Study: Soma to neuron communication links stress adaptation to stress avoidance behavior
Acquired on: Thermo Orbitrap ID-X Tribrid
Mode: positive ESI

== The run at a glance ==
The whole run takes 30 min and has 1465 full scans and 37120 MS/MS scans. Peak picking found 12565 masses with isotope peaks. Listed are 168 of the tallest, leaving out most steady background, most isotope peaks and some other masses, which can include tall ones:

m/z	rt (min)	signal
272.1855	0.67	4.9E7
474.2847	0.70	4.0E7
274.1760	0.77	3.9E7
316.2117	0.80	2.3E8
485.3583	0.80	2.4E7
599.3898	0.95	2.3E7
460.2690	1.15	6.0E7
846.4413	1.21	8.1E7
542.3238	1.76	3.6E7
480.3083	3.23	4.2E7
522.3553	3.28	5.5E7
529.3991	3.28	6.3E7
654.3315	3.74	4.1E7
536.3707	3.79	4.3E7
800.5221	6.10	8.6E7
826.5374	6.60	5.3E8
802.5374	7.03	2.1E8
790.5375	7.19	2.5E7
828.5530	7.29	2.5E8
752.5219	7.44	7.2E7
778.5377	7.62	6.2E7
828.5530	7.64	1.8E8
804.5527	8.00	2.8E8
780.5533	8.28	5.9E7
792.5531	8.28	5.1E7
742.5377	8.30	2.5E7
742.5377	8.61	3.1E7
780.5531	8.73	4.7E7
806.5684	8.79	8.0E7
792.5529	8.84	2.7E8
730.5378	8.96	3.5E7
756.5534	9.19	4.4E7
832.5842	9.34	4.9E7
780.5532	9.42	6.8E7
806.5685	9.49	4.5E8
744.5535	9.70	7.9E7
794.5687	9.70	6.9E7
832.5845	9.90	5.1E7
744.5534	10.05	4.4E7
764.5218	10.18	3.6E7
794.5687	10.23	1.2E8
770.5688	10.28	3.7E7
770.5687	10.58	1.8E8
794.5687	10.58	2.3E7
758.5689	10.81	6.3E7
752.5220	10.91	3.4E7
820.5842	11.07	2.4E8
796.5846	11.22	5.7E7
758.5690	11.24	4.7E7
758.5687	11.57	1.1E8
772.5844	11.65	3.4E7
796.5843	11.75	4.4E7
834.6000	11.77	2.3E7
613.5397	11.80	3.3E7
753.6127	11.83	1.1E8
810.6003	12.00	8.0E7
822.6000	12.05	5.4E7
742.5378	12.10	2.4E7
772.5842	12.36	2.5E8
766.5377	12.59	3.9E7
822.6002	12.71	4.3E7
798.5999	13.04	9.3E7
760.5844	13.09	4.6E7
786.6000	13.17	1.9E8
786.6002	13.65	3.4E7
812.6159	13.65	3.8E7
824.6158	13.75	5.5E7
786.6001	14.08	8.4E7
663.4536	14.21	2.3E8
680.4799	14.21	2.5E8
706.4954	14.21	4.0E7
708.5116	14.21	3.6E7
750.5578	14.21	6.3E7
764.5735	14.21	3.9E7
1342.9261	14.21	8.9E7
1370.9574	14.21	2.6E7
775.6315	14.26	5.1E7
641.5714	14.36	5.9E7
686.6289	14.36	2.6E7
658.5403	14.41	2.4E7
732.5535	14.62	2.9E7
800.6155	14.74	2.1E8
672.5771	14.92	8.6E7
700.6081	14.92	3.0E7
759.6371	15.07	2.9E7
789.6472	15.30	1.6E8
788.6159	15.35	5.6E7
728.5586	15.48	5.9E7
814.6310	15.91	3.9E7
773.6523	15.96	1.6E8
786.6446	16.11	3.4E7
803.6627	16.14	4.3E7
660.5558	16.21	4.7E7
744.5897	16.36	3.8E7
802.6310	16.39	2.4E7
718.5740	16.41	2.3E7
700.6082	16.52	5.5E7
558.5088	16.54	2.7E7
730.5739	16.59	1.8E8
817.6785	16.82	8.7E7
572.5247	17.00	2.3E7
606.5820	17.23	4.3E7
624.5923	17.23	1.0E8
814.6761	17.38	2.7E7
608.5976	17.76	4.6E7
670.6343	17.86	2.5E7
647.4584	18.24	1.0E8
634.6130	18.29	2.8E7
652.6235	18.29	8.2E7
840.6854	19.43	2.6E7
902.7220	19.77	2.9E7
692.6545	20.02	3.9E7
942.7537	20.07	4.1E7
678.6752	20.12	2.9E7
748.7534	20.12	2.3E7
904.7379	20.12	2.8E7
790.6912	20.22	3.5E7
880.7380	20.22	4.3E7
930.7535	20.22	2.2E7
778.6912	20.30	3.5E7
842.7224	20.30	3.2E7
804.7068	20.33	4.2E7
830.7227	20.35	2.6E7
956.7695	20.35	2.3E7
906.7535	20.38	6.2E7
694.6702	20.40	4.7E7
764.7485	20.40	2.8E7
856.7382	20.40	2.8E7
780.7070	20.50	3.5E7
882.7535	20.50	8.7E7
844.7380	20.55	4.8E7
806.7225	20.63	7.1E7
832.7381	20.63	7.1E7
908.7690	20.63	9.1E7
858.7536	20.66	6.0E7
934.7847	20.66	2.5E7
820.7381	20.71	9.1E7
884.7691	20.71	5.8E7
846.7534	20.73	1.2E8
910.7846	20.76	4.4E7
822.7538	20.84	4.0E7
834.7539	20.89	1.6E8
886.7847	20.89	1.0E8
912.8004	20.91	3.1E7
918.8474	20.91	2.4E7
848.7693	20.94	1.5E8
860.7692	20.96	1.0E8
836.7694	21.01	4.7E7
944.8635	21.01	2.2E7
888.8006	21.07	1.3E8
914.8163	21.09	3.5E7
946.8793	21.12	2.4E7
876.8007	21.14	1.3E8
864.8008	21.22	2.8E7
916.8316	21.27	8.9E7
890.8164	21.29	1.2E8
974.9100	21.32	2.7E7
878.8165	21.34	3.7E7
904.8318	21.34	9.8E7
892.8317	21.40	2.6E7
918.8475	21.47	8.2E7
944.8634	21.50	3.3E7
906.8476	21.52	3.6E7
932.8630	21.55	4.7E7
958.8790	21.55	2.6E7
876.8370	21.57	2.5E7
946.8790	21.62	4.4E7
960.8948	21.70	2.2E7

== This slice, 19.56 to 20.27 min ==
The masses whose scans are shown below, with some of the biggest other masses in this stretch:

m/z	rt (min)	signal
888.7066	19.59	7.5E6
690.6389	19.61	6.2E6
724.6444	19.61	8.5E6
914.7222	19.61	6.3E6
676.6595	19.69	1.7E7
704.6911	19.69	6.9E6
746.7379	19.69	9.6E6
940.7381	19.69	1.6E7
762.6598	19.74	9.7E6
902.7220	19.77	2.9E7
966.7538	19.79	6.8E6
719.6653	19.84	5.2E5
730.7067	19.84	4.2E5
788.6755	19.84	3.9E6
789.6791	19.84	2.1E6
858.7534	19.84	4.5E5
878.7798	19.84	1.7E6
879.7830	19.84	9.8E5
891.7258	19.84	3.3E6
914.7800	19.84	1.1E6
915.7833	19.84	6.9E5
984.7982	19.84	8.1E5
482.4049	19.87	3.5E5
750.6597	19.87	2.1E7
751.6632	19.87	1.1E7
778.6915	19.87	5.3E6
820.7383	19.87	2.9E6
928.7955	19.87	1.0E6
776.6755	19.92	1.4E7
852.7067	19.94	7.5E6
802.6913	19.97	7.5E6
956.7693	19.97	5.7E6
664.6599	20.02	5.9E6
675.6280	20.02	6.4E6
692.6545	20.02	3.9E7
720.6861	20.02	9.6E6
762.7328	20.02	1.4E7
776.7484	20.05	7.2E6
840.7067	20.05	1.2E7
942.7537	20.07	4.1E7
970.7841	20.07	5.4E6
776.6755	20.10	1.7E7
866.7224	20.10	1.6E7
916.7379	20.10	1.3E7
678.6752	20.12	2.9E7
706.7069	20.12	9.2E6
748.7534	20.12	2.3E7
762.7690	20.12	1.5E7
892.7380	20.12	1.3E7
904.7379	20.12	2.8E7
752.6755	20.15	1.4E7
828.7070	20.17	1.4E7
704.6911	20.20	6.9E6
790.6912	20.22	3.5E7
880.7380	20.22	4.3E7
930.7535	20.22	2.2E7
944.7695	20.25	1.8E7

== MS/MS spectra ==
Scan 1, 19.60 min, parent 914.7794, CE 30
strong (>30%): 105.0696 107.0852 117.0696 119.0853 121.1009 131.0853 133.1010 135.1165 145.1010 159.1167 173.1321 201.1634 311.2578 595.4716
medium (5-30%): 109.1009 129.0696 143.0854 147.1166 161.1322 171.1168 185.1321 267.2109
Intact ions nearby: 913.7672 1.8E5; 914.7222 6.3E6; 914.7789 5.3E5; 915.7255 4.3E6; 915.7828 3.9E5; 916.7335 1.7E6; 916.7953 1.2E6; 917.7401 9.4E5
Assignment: Tentative composition C57H104NO7+. A better scan would help confirm this. (p = 0.89) The spectrum may be mixed.
Assigned peaks:
105.0696 C8H9+
107.0852 C8H11+
109.1009 C8H13+
117.0696 C9H9+
119.0853 C9H11+
121.1009 C9H13+
129.0696 C10H9+
131.0853 C10H11+
133.1010 C10H13+
135.1165 C10H15+
143.0854 C11H11+
145.1010 C11H13+
147.1166 C11H15+
159.1167 C12H15+
161.1322 C12H17+
171.1168 C13H15+
173.1321 C13H17+
185.1321 C14H17+
201.1634 C15H21+
267.2109 C20H27+
311.2578 C19H35O3+

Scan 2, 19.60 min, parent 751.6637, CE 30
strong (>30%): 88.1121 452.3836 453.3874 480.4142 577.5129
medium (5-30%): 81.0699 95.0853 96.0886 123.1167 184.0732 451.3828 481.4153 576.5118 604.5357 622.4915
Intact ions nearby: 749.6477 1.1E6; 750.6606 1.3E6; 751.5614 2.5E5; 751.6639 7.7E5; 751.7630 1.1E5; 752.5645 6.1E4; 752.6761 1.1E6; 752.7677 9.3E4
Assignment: Ion formula C46H88NO6+; adduct and structure open. What was isolated is the M+1 isotope of that ion.

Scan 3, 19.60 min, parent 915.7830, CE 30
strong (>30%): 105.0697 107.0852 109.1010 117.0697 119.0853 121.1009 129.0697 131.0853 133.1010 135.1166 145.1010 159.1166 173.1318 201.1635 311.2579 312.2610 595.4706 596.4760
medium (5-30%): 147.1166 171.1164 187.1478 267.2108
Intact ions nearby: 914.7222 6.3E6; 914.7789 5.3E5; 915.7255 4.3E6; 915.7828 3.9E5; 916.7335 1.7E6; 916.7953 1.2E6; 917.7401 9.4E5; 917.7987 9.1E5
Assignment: Tentative composition C57H104NO7+. The spectrum may be mixed.

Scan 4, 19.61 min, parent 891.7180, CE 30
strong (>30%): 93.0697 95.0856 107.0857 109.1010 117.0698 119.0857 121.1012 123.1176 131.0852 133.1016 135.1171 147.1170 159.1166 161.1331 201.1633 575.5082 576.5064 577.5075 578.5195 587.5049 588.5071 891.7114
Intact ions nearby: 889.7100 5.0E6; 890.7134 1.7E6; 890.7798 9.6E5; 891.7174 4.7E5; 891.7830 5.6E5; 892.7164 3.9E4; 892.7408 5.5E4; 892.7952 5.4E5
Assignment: Small ions: 159.1166 C12H15+, 147.1170 C11H15+, 131.0852 C10H11+, 121.1012 C9H13+, 119.0857 C9H11+, 117.0698 C9H9+, 109.1010 C8H13+, 107.0857 C8H11+, 95.0856 C7H11+, 93.0697 C7H9+. The spectrum may be mixed.

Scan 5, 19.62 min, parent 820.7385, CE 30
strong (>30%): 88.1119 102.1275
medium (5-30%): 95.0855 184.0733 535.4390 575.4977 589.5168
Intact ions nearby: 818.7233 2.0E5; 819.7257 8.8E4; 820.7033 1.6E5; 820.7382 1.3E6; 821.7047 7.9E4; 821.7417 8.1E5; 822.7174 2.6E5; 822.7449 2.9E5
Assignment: Tentative composition C51H98NO6+. (p = 0.75).
Assigned peaks:
95.0855 C7H11+
589.5168 C38H69O4+

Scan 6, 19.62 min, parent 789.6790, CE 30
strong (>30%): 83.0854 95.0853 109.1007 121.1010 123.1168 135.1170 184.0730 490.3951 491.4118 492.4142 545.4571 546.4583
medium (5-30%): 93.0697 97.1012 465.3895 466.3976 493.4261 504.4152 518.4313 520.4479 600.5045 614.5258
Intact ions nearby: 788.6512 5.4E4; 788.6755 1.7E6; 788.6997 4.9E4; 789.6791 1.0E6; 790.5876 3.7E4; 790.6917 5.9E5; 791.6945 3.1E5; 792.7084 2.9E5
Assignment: Small ions: 135.1170 C10H15+, 123.1168 C9H15+, 121.1010 C9H13+, 109.1007 C8H13+, 97.1012 C7H13+, 95.0853 C7H11+, 93.0697 C7H9+, 83.0854 C6H11+.

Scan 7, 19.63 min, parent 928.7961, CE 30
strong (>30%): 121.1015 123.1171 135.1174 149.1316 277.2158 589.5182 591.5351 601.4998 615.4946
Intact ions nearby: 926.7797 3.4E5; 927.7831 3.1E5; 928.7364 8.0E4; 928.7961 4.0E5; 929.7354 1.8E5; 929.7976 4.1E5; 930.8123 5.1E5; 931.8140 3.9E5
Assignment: Tentative composition C58H106NO7+. A better scan would help confirm this. (p = 0.70).
Ranked candidates for C58H102O7 [M+NH4]+:
CCCCCCCCCCC=CCCCCCCCCCCCC(=O)OCC1OC(OC2CCC3(C)C(=CCC4C3CCC3(C)C(C(C)CCC(C)C(C)C)CCC43)C2)C(O)C(O)C1O (7%)
CCCCCCCCCCCCCCCCCCCCCCCC(=O)OCC1OC(OC2CCC3(C)C(=CCC4C3CCC3(C)C(C(C)C=CC(C)C(C)C)CCC43)C2)C(O)C(O)C1O (4%)
CCCCCCCCCCCCCCCCCCCCCCC(=O)OCC1OC(OC2CCC3(C)C(=CCC4C3CCC3(C)C(C(C)C=CC(CC)C(C)C)CCC43)C2)C(O)C(O)C1O (3%)
not listed (86%)
Assigned peaks:
121.1015 C9H13+
123.1171 C9H15+
135.1174 C10H15+
149.1316 C11H17+
277.2158 C18H29O2+
589.5182 C38H69O4+
591.5351 C38H71O4+

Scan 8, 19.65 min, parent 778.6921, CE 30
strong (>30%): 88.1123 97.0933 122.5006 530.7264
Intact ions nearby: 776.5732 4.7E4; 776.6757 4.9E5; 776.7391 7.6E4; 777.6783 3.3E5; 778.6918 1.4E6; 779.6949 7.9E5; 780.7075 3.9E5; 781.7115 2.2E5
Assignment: Tentative composition C48H92NO6+. Some main peaks are unassigned, so the spectrum may be mixed.

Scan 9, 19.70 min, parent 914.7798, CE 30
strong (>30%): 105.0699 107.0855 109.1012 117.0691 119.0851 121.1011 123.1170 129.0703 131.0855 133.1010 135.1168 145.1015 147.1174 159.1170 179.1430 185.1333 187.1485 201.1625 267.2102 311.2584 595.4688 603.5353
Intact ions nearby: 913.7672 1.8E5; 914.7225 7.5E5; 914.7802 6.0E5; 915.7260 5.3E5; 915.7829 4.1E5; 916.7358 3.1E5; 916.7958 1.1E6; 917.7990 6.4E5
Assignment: Tentative composition C57H104NO7+. The spectrum may be mixed.
Assigned peaks:
105.0699 C8H9+
107.0855 C8H11+
109.1012 C8H13+
117.0691 C9H9+
119.0851 C9H11+
121.1011 C9H13+
123.1170 C9H15+
129.0703 C10H9+
131.0855 C10H11+
133.1010 C10H13+
135.1168 C10H15+
145.1015 C11H13+
147.1174 C11H15+
159.1170 C12H15+
179.1430 C12H19O+
187.1485 C14H19+
201.1625 C15H21+
267.2102 C20H27+

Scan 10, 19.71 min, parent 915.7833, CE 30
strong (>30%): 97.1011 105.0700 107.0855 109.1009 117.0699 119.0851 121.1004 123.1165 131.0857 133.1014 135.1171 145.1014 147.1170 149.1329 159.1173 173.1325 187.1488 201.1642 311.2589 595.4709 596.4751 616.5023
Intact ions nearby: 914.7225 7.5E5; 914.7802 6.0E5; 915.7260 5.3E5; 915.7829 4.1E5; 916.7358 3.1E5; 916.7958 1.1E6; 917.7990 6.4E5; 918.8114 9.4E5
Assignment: Tentative composition C57H104NO7+. What was isolated is the M+1 isotope of that ion. (p = 0.76) The spectrum may be mixed.

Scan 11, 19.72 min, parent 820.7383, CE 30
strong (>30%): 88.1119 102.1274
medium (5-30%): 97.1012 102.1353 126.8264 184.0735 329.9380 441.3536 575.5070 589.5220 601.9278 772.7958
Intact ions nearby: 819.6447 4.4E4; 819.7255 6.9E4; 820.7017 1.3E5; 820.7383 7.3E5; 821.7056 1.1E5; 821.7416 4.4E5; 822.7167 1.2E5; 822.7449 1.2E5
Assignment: Tentative composition C51H98NO6+. (p = 0.75). Likely class: Glycerolipids.
Assigned peaks:
97.1012 C7H13+

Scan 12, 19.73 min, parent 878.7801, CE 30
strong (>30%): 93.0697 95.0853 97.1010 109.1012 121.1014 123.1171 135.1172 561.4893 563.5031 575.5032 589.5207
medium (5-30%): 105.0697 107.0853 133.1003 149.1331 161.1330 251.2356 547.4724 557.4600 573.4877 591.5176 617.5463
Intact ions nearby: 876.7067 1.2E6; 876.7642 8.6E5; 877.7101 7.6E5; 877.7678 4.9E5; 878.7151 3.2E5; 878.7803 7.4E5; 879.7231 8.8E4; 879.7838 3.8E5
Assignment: Tentative composition C54H104NO7+.
Assigned peaks:
93.0697 C7H9+
95.0853 C7H11+
97.1010 C7H13+
105.0697 C8H9+
107.0853 C8H11+
109.1012 C8H13+
121.1014 C9H13+
123.1171 C9H15+
133.1003 C10H13+
135.1172 C10H15+
149.1331 C11H17+
161.1330 C12H17+
251.2356 C17H31O+
547.4724 C35H63O4+
563.5031 C36H67O4+
575.5032 C37H67O4+
591.5176 C34H71O7+

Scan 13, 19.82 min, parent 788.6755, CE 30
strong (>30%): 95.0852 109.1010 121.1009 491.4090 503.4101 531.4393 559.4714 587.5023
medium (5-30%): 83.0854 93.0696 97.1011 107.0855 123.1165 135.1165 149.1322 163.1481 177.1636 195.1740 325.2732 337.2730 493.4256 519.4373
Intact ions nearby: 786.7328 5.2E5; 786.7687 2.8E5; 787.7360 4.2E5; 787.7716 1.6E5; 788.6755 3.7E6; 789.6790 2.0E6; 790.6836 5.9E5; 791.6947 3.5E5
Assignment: Lipid: TG 46:4 (C49H86O6, [M+NH4]+). Only the total of carbons and double bonds is known.
Assigned peaks:
83.0854 C6H11+
93.0696 C7H9+
95.0852 C7H11+
97.1011 C7H13+
107.0855 C8H11+
109.1010 C8H13+
121.1009 C9H13+
123.1165 C9H15+
135.1165 C10H15+
149.1322 C11H17+
163.1481 C12H19+
177.1636 C13H21+
195.1740 C13H23O+
325.2732 C20H37O3+
337.2730 C21H37O3+
491.4090 C31H55O4+
531.4393 C34H59O4+
559.4714 C36H63O4+
587.5023 C38H67O4+

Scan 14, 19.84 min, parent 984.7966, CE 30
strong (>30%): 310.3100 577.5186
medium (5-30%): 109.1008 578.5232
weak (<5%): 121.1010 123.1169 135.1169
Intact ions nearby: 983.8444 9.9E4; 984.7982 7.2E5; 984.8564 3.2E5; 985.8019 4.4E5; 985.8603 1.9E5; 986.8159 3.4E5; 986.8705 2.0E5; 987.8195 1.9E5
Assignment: Tentatively CCCCCCCCC=CCCCCCCCCCCCCCC(=O)OC(COC(=O)CCCCCCCCC)COP(=O)(O)OCCNC(=O)CCCCCCCCCCCCCCCCC or a related isomer (C57H110NO9P, [M+H]+). (p = 0.52). Likely class: Glycerophospholipids.
Assigned peaks:
109.1008 C8H13+
310.3100 C20H40NO+
577.5186 C37H69O4+

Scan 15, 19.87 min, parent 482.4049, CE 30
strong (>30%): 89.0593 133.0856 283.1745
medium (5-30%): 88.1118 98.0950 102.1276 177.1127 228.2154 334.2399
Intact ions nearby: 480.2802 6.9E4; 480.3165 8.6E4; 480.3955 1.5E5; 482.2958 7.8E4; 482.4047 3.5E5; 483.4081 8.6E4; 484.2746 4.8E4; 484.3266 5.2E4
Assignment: C25H56NO7+; most likely C25H52O7 as [M+NH4]+. No structure assigned. (p = 0.93).
Ranked candidates for C25H52O7 [M+NH4]+:
CCCCCCCCCCCCCOCCOCCOCCOCCOCCOCCO (28%)
CCCCCCCCCCCC(C)OCCOCCOCCOCCOCCOCCO (in silico) (6%)
not listed (66%)
Assigned peaks:
283.1745 C12H27O7+

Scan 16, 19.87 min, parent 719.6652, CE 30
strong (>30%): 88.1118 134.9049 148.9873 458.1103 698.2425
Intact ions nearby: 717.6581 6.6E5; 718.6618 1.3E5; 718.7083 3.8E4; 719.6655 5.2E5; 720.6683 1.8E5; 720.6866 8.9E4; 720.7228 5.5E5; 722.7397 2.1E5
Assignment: Tentative composition C45H87N2O4+. Another ion of the same compound would help confirm this. Some main peaks are unassigned, so the spectrum may be mixed.

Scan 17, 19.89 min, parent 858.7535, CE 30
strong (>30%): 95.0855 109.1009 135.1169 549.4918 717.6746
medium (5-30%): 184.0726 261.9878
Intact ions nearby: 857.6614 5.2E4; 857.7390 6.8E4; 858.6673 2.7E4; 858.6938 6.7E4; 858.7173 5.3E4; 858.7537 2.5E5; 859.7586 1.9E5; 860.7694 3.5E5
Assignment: Tentative composition C54H100NO6+. (p = 0.83).
Assigned peaks:
95.0855 C7H11+
109.1009 C8H13+
135.1169 C10H15+
717.6746 C47H89O4+

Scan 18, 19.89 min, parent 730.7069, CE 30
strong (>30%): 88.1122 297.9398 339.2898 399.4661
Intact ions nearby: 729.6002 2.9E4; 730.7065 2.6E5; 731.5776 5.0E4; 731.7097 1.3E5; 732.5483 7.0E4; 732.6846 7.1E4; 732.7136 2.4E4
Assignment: Tentative composition C48H92NO3+.

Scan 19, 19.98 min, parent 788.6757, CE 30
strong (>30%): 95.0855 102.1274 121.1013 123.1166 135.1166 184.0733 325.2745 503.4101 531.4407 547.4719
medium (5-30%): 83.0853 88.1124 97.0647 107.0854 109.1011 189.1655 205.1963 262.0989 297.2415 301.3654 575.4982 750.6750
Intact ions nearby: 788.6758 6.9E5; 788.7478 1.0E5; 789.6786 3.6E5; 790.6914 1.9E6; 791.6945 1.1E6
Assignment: Precursor ion composition C49H90NO6+; no structure assigned.
Assigned peaks:
83.0853 C6H11+
88.1124 C5H14N+
95.0855 C7H11+
97.0647 C6H9O+
102.1274 C6H16N+
107.0854 C8H11+
109.1011 C8H13+
121.1013 C9H13+
123.1166 C9H15+
135.1166 C10H15+
297.2415 C18H33O3+
531.4407 C34H59O4+
547.4719 C35H63O4+

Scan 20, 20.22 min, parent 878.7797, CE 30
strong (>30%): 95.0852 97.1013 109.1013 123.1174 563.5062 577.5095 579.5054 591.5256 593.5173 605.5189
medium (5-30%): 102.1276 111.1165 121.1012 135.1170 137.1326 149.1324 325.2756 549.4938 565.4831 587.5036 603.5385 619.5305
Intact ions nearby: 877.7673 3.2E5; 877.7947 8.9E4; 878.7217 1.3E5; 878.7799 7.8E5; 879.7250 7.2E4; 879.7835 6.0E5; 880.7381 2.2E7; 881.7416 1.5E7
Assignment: Tentative composition C54H104NO7+.

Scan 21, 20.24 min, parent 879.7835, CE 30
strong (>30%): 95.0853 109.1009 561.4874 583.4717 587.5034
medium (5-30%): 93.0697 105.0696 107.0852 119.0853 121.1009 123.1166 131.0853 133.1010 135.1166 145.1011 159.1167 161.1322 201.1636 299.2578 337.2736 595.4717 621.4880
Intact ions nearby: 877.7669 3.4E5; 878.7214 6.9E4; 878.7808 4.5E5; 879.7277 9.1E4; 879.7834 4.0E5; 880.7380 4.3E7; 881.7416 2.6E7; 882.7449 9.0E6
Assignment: Tentative composition C54H104NO7+. What was isolated is the M+1 isotope of that ion. (p = 0.79)

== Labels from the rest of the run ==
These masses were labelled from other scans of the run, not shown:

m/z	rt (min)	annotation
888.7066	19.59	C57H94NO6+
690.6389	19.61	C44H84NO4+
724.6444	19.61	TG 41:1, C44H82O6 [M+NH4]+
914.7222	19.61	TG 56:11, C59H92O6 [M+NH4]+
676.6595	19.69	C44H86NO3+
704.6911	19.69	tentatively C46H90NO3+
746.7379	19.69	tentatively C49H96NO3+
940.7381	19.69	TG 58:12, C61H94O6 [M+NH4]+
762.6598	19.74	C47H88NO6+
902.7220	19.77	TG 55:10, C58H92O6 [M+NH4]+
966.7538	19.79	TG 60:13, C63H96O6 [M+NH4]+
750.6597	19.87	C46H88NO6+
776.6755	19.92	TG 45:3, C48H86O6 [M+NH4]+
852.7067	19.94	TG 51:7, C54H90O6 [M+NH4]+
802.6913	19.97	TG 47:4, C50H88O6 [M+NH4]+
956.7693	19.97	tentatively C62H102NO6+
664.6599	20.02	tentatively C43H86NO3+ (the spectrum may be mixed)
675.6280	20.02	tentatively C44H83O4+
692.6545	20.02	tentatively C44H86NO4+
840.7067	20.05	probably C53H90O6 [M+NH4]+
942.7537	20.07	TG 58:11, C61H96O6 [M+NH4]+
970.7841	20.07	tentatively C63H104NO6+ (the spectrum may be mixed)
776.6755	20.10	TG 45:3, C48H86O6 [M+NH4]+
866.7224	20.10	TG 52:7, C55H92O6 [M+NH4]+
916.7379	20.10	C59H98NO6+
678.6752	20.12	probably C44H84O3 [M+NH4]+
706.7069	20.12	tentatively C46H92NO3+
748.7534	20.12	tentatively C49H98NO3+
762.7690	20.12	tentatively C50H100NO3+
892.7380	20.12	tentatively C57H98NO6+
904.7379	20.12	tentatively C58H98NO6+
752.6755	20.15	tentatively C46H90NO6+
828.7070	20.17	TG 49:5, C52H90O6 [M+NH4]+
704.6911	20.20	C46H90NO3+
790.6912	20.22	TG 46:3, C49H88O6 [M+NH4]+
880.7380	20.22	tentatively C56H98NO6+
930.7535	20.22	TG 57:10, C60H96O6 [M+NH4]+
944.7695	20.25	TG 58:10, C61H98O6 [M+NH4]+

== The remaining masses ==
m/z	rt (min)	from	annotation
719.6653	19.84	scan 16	tentatively C45H87N2O4+ (the spectrum may be mixed)
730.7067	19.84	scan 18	tentatively C48H92NO3+
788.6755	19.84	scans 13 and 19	TG 46:4, C49H86O6 [M+NH4]+
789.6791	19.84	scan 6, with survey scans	probably an isotope peak of 788.6755
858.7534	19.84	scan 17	tentatively C54H100NO6+
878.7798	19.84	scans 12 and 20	tentatively C54H104NO7+
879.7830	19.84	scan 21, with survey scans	probably an isotope peak of 878.7798
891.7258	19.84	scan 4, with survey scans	probably an isotope peak of 890.7224
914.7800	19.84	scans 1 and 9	tentatively C57H104NO7+ (the spectrum may be mixed)
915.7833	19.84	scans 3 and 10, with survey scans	probably an isotope peak of 914.7800
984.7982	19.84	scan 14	tentatively CCCCCCCCC=CCCCCCCCCCCCCCC(=O)OC(COC(=O)CCCCCCCCC)COP(=O)(O)OCCNC(=O)CCCCCCCCCCCCCCCCC or an isomer, C57H110NO9P [M+H]+
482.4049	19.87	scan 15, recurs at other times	probably C25H52O7 [M+NH4]+ (perhaps background, or a peak's tail)
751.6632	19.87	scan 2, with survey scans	probably an isotope peak of 750.6597
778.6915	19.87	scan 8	tentatively C48H92NO6+ (the spectrum may be mixed)
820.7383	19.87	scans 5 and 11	tentatively C51H98NO6+
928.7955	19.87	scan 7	tentatively C58H106NO7+
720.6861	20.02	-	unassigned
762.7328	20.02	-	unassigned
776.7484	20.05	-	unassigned